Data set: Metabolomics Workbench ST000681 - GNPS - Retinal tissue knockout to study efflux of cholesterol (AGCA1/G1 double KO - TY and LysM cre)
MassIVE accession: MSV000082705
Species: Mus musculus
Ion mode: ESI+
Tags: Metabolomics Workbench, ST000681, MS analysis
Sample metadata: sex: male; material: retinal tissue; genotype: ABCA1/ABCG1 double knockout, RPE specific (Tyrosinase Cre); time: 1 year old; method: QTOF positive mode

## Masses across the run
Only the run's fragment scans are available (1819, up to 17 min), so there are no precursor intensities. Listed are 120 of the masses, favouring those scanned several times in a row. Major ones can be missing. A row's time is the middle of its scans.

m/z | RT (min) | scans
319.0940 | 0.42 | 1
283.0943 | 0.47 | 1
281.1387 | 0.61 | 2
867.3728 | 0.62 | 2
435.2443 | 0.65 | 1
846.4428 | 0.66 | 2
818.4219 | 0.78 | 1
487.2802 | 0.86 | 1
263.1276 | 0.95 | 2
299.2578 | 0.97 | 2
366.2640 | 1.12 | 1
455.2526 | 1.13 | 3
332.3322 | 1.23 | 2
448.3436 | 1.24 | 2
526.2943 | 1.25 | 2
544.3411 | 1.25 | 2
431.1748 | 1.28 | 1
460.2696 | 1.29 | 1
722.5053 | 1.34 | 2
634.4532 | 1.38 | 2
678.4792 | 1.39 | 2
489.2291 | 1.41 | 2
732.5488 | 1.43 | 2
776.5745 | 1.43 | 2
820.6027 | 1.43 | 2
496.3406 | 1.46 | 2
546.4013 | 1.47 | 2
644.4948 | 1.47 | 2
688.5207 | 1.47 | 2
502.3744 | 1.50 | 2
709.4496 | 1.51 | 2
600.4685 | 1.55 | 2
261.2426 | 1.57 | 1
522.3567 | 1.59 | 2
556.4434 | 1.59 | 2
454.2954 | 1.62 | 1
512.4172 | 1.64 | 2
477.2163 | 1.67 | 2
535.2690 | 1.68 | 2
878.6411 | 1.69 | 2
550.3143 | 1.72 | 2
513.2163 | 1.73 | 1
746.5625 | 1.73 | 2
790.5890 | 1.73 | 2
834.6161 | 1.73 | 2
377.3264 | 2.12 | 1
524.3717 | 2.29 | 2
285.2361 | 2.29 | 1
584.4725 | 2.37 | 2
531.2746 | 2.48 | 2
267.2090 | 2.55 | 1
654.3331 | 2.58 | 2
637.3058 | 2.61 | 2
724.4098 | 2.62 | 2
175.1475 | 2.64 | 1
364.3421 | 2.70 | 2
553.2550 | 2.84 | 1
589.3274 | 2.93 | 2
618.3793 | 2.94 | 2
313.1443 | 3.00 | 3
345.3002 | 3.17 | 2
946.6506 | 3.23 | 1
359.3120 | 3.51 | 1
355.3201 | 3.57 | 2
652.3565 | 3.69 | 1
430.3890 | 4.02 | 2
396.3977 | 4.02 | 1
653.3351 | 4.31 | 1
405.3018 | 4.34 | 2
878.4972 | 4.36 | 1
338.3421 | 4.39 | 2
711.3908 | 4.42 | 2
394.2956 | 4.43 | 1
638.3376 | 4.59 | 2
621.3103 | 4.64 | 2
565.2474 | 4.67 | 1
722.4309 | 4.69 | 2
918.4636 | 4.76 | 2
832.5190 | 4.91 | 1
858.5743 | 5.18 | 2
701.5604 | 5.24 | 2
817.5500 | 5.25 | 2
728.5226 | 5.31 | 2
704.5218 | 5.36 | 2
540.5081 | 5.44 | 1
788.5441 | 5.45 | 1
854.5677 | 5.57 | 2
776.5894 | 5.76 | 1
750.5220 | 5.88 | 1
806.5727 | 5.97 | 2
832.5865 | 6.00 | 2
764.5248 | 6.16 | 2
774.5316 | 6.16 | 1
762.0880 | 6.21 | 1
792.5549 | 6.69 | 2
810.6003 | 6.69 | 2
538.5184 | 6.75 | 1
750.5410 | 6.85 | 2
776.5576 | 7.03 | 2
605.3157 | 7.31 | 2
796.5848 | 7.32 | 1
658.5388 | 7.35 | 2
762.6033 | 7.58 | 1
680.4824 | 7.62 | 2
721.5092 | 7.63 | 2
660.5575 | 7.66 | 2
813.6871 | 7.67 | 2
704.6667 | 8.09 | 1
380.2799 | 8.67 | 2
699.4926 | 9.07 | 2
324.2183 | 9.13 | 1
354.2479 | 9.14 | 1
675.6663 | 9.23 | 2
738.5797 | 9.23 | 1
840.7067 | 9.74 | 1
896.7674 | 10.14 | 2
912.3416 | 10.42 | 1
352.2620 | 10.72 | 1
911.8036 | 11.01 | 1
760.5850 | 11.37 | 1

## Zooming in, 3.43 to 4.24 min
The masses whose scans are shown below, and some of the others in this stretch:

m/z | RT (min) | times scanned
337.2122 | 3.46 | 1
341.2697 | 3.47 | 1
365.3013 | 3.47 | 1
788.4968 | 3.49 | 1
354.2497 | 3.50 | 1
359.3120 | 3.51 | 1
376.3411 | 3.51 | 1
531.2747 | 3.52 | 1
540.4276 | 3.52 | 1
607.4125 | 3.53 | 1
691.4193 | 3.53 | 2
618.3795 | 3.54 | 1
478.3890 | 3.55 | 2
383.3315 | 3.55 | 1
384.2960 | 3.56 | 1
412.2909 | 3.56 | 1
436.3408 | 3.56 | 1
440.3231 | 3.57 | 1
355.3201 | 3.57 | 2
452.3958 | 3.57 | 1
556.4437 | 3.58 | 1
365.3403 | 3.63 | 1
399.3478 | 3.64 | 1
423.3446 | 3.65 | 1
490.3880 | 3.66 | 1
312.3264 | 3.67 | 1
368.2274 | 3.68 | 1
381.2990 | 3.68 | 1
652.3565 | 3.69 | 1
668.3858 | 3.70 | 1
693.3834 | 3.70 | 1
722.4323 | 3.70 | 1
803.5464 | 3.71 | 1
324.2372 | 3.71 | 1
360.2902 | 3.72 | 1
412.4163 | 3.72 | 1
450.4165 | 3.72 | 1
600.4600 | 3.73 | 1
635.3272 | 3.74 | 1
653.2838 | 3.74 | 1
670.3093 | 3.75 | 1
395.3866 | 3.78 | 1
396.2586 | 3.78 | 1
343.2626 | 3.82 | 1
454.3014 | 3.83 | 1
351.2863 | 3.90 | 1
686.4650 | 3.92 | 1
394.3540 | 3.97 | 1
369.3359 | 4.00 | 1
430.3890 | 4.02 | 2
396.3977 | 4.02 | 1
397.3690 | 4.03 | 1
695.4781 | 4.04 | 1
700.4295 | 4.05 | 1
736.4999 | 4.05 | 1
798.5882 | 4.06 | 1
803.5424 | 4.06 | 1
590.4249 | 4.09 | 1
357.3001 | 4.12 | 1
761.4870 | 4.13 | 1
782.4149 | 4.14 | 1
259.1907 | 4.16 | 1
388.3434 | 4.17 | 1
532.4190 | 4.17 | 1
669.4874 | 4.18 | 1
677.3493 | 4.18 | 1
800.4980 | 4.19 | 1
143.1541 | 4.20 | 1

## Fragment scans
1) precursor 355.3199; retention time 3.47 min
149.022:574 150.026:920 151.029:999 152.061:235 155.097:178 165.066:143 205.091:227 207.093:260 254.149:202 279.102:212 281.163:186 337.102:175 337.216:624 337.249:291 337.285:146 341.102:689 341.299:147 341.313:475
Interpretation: Formula: undetermined. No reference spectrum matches.

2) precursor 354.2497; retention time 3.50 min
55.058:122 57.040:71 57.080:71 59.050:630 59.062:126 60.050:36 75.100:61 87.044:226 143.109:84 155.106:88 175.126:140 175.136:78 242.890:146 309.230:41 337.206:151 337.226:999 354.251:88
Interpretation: Fragments with one fitting formula: 87.044 C4H7O2+, 59.050 C3H7O+. Formula: undetermined. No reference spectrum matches.

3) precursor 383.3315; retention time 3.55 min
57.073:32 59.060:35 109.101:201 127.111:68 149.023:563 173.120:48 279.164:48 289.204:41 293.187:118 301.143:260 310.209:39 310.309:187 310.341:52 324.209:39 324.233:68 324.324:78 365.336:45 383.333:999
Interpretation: Best ion formula, uncertain: C27H43O+. This spectrum alone may not be enough to confirm it.

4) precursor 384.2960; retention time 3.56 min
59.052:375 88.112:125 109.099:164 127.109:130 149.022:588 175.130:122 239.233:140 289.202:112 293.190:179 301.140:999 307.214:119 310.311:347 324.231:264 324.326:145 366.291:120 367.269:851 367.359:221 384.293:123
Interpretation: Precursor loses NH3 to 367.269. Fragments with one fitting formula: 88.112 C5H14N+. Formula: undetermined. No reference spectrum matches.

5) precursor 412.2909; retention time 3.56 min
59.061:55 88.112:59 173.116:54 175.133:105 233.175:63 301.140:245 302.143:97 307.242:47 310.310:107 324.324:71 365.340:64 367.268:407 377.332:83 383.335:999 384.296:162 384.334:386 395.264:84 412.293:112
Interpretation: Precursor loses CO to 384.296, CH3NO to 367.268. Fragments with one fitting formula: 88.112 C5H14N+, 59.061 C2H7N2+. Formula: undetermined. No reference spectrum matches.

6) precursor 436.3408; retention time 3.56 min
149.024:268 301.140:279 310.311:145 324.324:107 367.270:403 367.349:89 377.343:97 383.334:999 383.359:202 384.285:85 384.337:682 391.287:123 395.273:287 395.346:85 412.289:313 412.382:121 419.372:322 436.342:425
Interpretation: Best ion formula, uncertain: C26H46NO4+. This spectrum alone may not be enough to confirm it. Much of the strong signal is not assigned to this ion.

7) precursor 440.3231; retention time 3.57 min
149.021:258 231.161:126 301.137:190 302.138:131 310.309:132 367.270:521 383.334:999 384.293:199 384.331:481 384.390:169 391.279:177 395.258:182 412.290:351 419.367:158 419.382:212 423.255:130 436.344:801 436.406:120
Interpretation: Precursor loses C2H4 to 412.290. Formula: undetermined. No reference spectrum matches.

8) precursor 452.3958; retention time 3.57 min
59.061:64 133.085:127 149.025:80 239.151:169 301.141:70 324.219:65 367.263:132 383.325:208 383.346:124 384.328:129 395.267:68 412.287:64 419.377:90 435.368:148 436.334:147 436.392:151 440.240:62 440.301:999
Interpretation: Precursor loses NH3 to 435.368. Fragments with one fitting formula: 59.061 C2H7N2+. Formula: undetermined. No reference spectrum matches.

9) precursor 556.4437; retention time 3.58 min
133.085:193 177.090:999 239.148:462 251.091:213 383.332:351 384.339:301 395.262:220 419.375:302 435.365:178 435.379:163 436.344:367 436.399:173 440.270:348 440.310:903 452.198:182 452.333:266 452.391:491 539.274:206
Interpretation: Formula: undetermined. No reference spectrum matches.

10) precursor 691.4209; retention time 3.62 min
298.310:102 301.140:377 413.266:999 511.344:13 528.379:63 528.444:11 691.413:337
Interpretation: Best ion formula, uncertain: C40H60NaO8+.
Peaks: 691.413: C40H60NaO8+ precursor; 301.140: C16H22NaO4+

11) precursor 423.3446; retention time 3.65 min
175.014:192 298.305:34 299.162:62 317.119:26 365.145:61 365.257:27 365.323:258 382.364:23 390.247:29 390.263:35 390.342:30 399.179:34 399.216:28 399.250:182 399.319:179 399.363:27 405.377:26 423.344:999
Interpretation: The ion is C24H48NaO4+. Another ion of the same compound would help confirm this.

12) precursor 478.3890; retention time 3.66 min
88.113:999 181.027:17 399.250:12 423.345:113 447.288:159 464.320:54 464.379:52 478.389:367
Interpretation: Best ion formula, uncertain: C29H52NO4+. Class: Steroids and steroid derivatives.
Peaks: 478.389: C29H52NO4+ precursor; 423.345: C26H47O4+; 88.113: C5H14N+

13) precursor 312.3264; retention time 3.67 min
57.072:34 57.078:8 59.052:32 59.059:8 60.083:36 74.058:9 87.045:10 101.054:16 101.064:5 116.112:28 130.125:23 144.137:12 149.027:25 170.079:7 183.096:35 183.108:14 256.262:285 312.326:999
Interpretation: Best ion formula, uncertain: C20H42NO+.
Peaks: 312.326: C20H42NO+ precursor; 256.262: C16H34NO+
Ranked candidates for C20H41NO [M+H]+: Palmitamide, N-isobutyl-, CCCCCCCCCCCCCCCC(=O)NCC(C)C: 0.09; N-tert-butylhexadecanamide, CCCCCCCCCCCCCCCC(=O)NC(C)(C)C: 0.07; N-butylhexadecanamide, CCCCCCCCCCCCCCCC(=O)NCCCC: 0.04; other: 0.80

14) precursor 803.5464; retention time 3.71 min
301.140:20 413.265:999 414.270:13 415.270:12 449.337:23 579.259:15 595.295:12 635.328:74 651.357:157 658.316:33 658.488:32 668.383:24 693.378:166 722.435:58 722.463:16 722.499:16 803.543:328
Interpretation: Best ion formula, uncertain: C48H76NaO8+. Class: Steroids and steroid derivatives.

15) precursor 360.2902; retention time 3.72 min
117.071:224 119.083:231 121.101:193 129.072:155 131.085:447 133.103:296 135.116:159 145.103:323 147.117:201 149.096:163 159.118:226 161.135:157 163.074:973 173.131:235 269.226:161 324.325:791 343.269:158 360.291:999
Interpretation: The ion is C23H38NO2+.
Peaks: 360.291: C23H38NO2+ precursor; 269.226: C20H29+; 173.131: C13H17+; 163.074: C10H11O2+; 149.096: C10H13O+; 147.117: C11H15+; 135.116: C10H15+; 131.085: C10H11+; 121.101: C9H13+; 117.071: C9H9+

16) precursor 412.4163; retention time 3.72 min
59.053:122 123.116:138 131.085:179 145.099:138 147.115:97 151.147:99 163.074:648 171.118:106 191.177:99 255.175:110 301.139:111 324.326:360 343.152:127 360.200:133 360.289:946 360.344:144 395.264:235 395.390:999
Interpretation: Best ion formula, uncertain: C26H54NO2+. Much of the strong signal is not assigned to this ion.

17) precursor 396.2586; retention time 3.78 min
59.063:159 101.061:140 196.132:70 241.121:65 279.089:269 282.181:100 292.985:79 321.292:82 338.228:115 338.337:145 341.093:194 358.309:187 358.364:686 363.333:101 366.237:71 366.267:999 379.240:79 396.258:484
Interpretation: Fragments with one fitting formula: 101.061 C5H9O2+. Formula: undetermined. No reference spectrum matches.

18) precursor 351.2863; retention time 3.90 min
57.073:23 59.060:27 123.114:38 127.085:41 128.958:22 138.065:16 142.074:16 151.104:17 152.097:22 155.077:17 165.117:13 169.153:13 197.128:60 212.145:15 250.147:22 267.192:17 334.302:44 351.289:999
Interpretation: Fragments with one fitting formula: 59.060 C2H7N2+. Formula: undetermined. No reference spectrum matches.

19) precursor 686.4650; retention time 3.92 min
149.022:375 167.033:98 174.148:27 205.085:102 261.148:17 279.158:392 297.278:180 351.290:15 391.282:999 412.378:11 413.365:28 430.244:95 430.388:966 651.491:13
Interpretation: Best ion formula, uncertain: C40H64NO8+. Class: Benzene and substituted derivatives. Another ion of the same compound would help confirm this.
Peaks: 430.388: C25H52NO4+; 430.244: C21H36NO8+; 391.282: C24H39O4+; 297.278: C19H37O2+; 279.158: C16H23O4+; 205.085: C12H13O3+; 167.033: C8H7O4+; 149.022: C8H5O3+

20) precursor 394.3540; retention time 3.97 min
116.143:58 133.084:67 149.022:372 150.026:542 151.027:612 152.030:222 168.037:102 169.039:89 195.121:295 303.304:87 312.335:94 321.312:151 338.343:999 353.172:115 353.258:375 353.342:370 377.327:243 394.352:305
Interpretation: Best ion formula, uncertain: C21H48NO5+. This spectrum alone may not be enough to confirm it. Much of the strong signal is not assigned to this ion.

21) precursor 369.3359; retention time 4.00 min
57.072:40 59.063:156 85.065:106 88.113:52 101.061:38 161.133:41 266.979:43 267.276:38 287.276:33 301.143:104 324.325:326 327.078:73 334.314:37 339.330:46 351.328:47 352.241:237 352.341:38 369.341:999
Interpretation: Fragments with one fitting formula: 161.133 C12H17+, 101.061 C5H9O2+, 88.113 C5H14N+, 85.065 C5H9O+. Formula: undetermined. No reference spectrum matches.

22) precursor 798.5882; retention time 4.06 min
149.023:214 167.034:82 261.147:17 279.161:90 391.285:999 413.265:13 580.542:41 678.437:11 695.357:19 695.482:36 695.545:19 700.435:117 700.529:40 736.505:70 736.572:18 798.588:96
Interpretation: Best ion formula, uncertain: C48H80NO8+. Another ion of the same compound would help confirm this.
Peaks: 798.588: C48H80NO8+ precursor; 700.529: C46H70NO4+; 391.285: C24H39O4+; 279.161: C16H23O4+; 167.034: C8H7O4+; 149.023: C8H5O3+

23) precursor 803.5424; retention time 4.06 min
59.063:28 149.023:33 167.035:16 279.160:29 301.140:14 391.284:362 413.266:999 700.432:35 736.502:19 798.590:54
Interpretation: Best ion formula, uncertain: C48H76NaO8+. Class: Benzene and substituted derivatives.

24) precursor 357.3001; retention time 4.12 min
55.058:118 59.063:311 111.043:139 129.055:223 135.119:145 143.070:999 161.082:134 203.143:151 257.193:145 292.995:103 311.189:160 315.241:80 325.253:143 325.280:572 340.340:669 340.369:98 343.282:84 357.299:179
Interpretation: C21H41O4+; most likely C21H40O4 as [M+H]+. No structure assigned.

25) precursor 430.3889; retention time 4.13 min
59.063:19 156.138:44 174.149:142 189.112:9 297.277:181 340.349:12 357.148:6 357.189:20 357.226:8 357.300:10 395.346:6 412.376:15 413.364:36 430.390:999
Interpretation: The ion is C25H52NO4+. Class: Fatty Acyls.
Peaks: 430.390: C25H52NO4+ precursor; 413.364: C25H49O4+; 412.376: C25H50NO3+; 357.300: C21H41O4+; 297.277: C19H37O2+; 189.112: C9H17O4+; 174.149: C9H20NO2+; 156.138: C9H18NO+

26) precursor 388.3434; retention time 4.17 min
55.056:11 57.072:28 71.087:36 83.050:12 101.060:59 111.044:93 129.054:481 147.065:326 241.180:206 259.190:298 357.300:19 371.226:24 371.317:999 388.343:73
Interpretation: The ion is C22H46NO4+. Class: Fatty Acyls.
Peaks: 388.343: C22H46NO4+ precursor; 371.317: C22H43O4+; 259.190: C14H27O4+; 147.065: C6H11O4+; 129.054: C6H9O3+; 111.044: C6H7O2+; 101.060: C5H9O2+

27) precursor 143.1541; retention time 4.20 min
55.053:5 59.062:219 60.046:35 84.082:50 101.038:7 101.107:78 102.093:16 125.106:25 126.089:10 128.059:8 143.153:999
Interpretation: C8H19N2+; most likely C8H18N2 as [M+H]+. No structure assigned.

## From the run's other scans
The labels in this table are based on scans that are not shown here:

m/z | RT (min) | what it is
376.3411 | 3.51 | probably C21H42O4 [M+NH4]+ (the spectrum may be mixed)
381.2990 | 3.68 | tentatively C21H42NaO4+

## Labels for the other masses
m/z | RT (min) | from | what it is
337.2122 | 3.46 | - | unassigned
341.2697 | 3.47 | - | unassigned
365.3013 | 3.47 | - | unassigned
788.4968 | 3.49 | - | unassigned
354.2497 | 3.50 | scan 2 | unassigned
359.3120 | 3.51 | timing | probably [M+H]+ of the molecule that gives 376.3411 (C21H42O4)
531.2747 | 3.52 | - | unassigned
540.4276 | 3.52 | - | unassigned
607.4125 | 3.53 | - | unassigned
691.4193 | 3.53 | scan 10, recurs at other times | tentatively C40H60NaO8+ (perhaps background, or a peak's tail)
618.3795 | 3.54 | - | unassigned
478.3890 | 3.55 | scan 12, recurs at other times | tentatively C29H52NO4+ (perhaps background, or a peak's tail)
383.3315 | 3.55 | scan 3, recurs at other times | tentatively C27H43O+ (perhaps background, or a peak's tail)
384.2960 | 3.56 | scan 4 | unassigned
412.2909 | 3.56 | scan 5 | unassigned
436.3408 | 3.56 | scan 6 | tentatively C26H46NO4+ (the spectrum may be mixed)
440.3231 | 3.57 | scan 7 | unassigned
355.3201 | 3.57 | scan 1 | unassigned
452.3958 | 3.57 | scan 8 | unassigned
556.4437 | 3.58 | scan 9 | unassigned
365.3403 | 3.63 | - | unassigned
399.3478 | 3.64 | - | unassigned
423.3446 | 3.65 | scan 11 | probably C24H48NaO4+
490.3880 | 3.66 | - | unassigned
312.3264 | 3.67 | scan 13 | tentatively C20H42NO+
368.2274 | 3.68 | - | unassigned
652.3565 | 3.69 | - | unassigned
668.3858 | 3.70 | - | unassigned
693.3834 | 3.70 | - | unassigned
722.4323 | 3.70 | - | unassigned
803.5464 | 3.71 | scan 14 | tentatively C48H76NaO8+
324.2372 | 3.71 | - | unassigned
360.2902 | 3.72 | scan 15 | C23H38NO2+
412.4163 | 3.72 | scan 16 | tentatively C26H54NO2+ (the spectrum may be mixed)
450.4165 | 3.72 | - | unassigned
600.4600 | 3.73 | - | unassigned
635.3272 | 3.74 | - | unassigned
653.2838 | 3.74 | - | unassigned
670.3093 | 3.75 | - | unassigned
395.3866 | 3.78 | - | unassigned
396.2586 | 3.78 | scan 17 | unassigned
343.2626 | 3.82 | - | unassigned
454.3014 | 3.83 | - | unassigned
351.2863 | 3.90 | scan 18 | unassigned
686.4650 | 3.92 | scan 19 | tentatively C40H64NO8+
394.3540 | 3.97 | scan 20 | tentatively C21H48NO5+ (the spectrum may be mixed)
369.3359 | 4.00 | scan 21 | unassigned
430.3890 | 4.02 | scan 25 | C25H52NO4+
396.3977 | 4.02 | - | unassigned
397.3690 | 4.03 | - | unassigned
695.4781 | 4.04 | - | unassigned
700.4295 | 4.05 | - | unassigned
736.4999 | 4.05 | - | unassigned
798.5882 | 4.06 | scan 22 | tentatively C48H80NO8+
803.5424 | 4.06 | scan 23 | tentatively C48H76NaO8+
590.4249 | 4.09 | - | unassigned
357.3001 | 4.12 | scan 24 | probably C21H40O4 [M+H]+
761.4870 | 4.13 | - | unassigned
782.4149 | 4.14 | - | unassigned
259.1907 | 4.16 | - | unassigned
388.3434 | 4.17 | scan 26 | C22H46NO4+
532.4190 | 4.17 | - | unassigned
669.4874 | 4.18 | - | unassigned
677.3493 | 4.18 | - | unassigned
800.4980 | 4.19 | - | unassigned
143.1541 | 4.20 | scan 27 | probably C8H18N2 [M+H]+

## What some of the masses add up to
- At 3.51 min, 2 masses probably come from one molecule, C21H42O4: 376.3411 [M+NH4]+ and 359.3120 [M+H]+.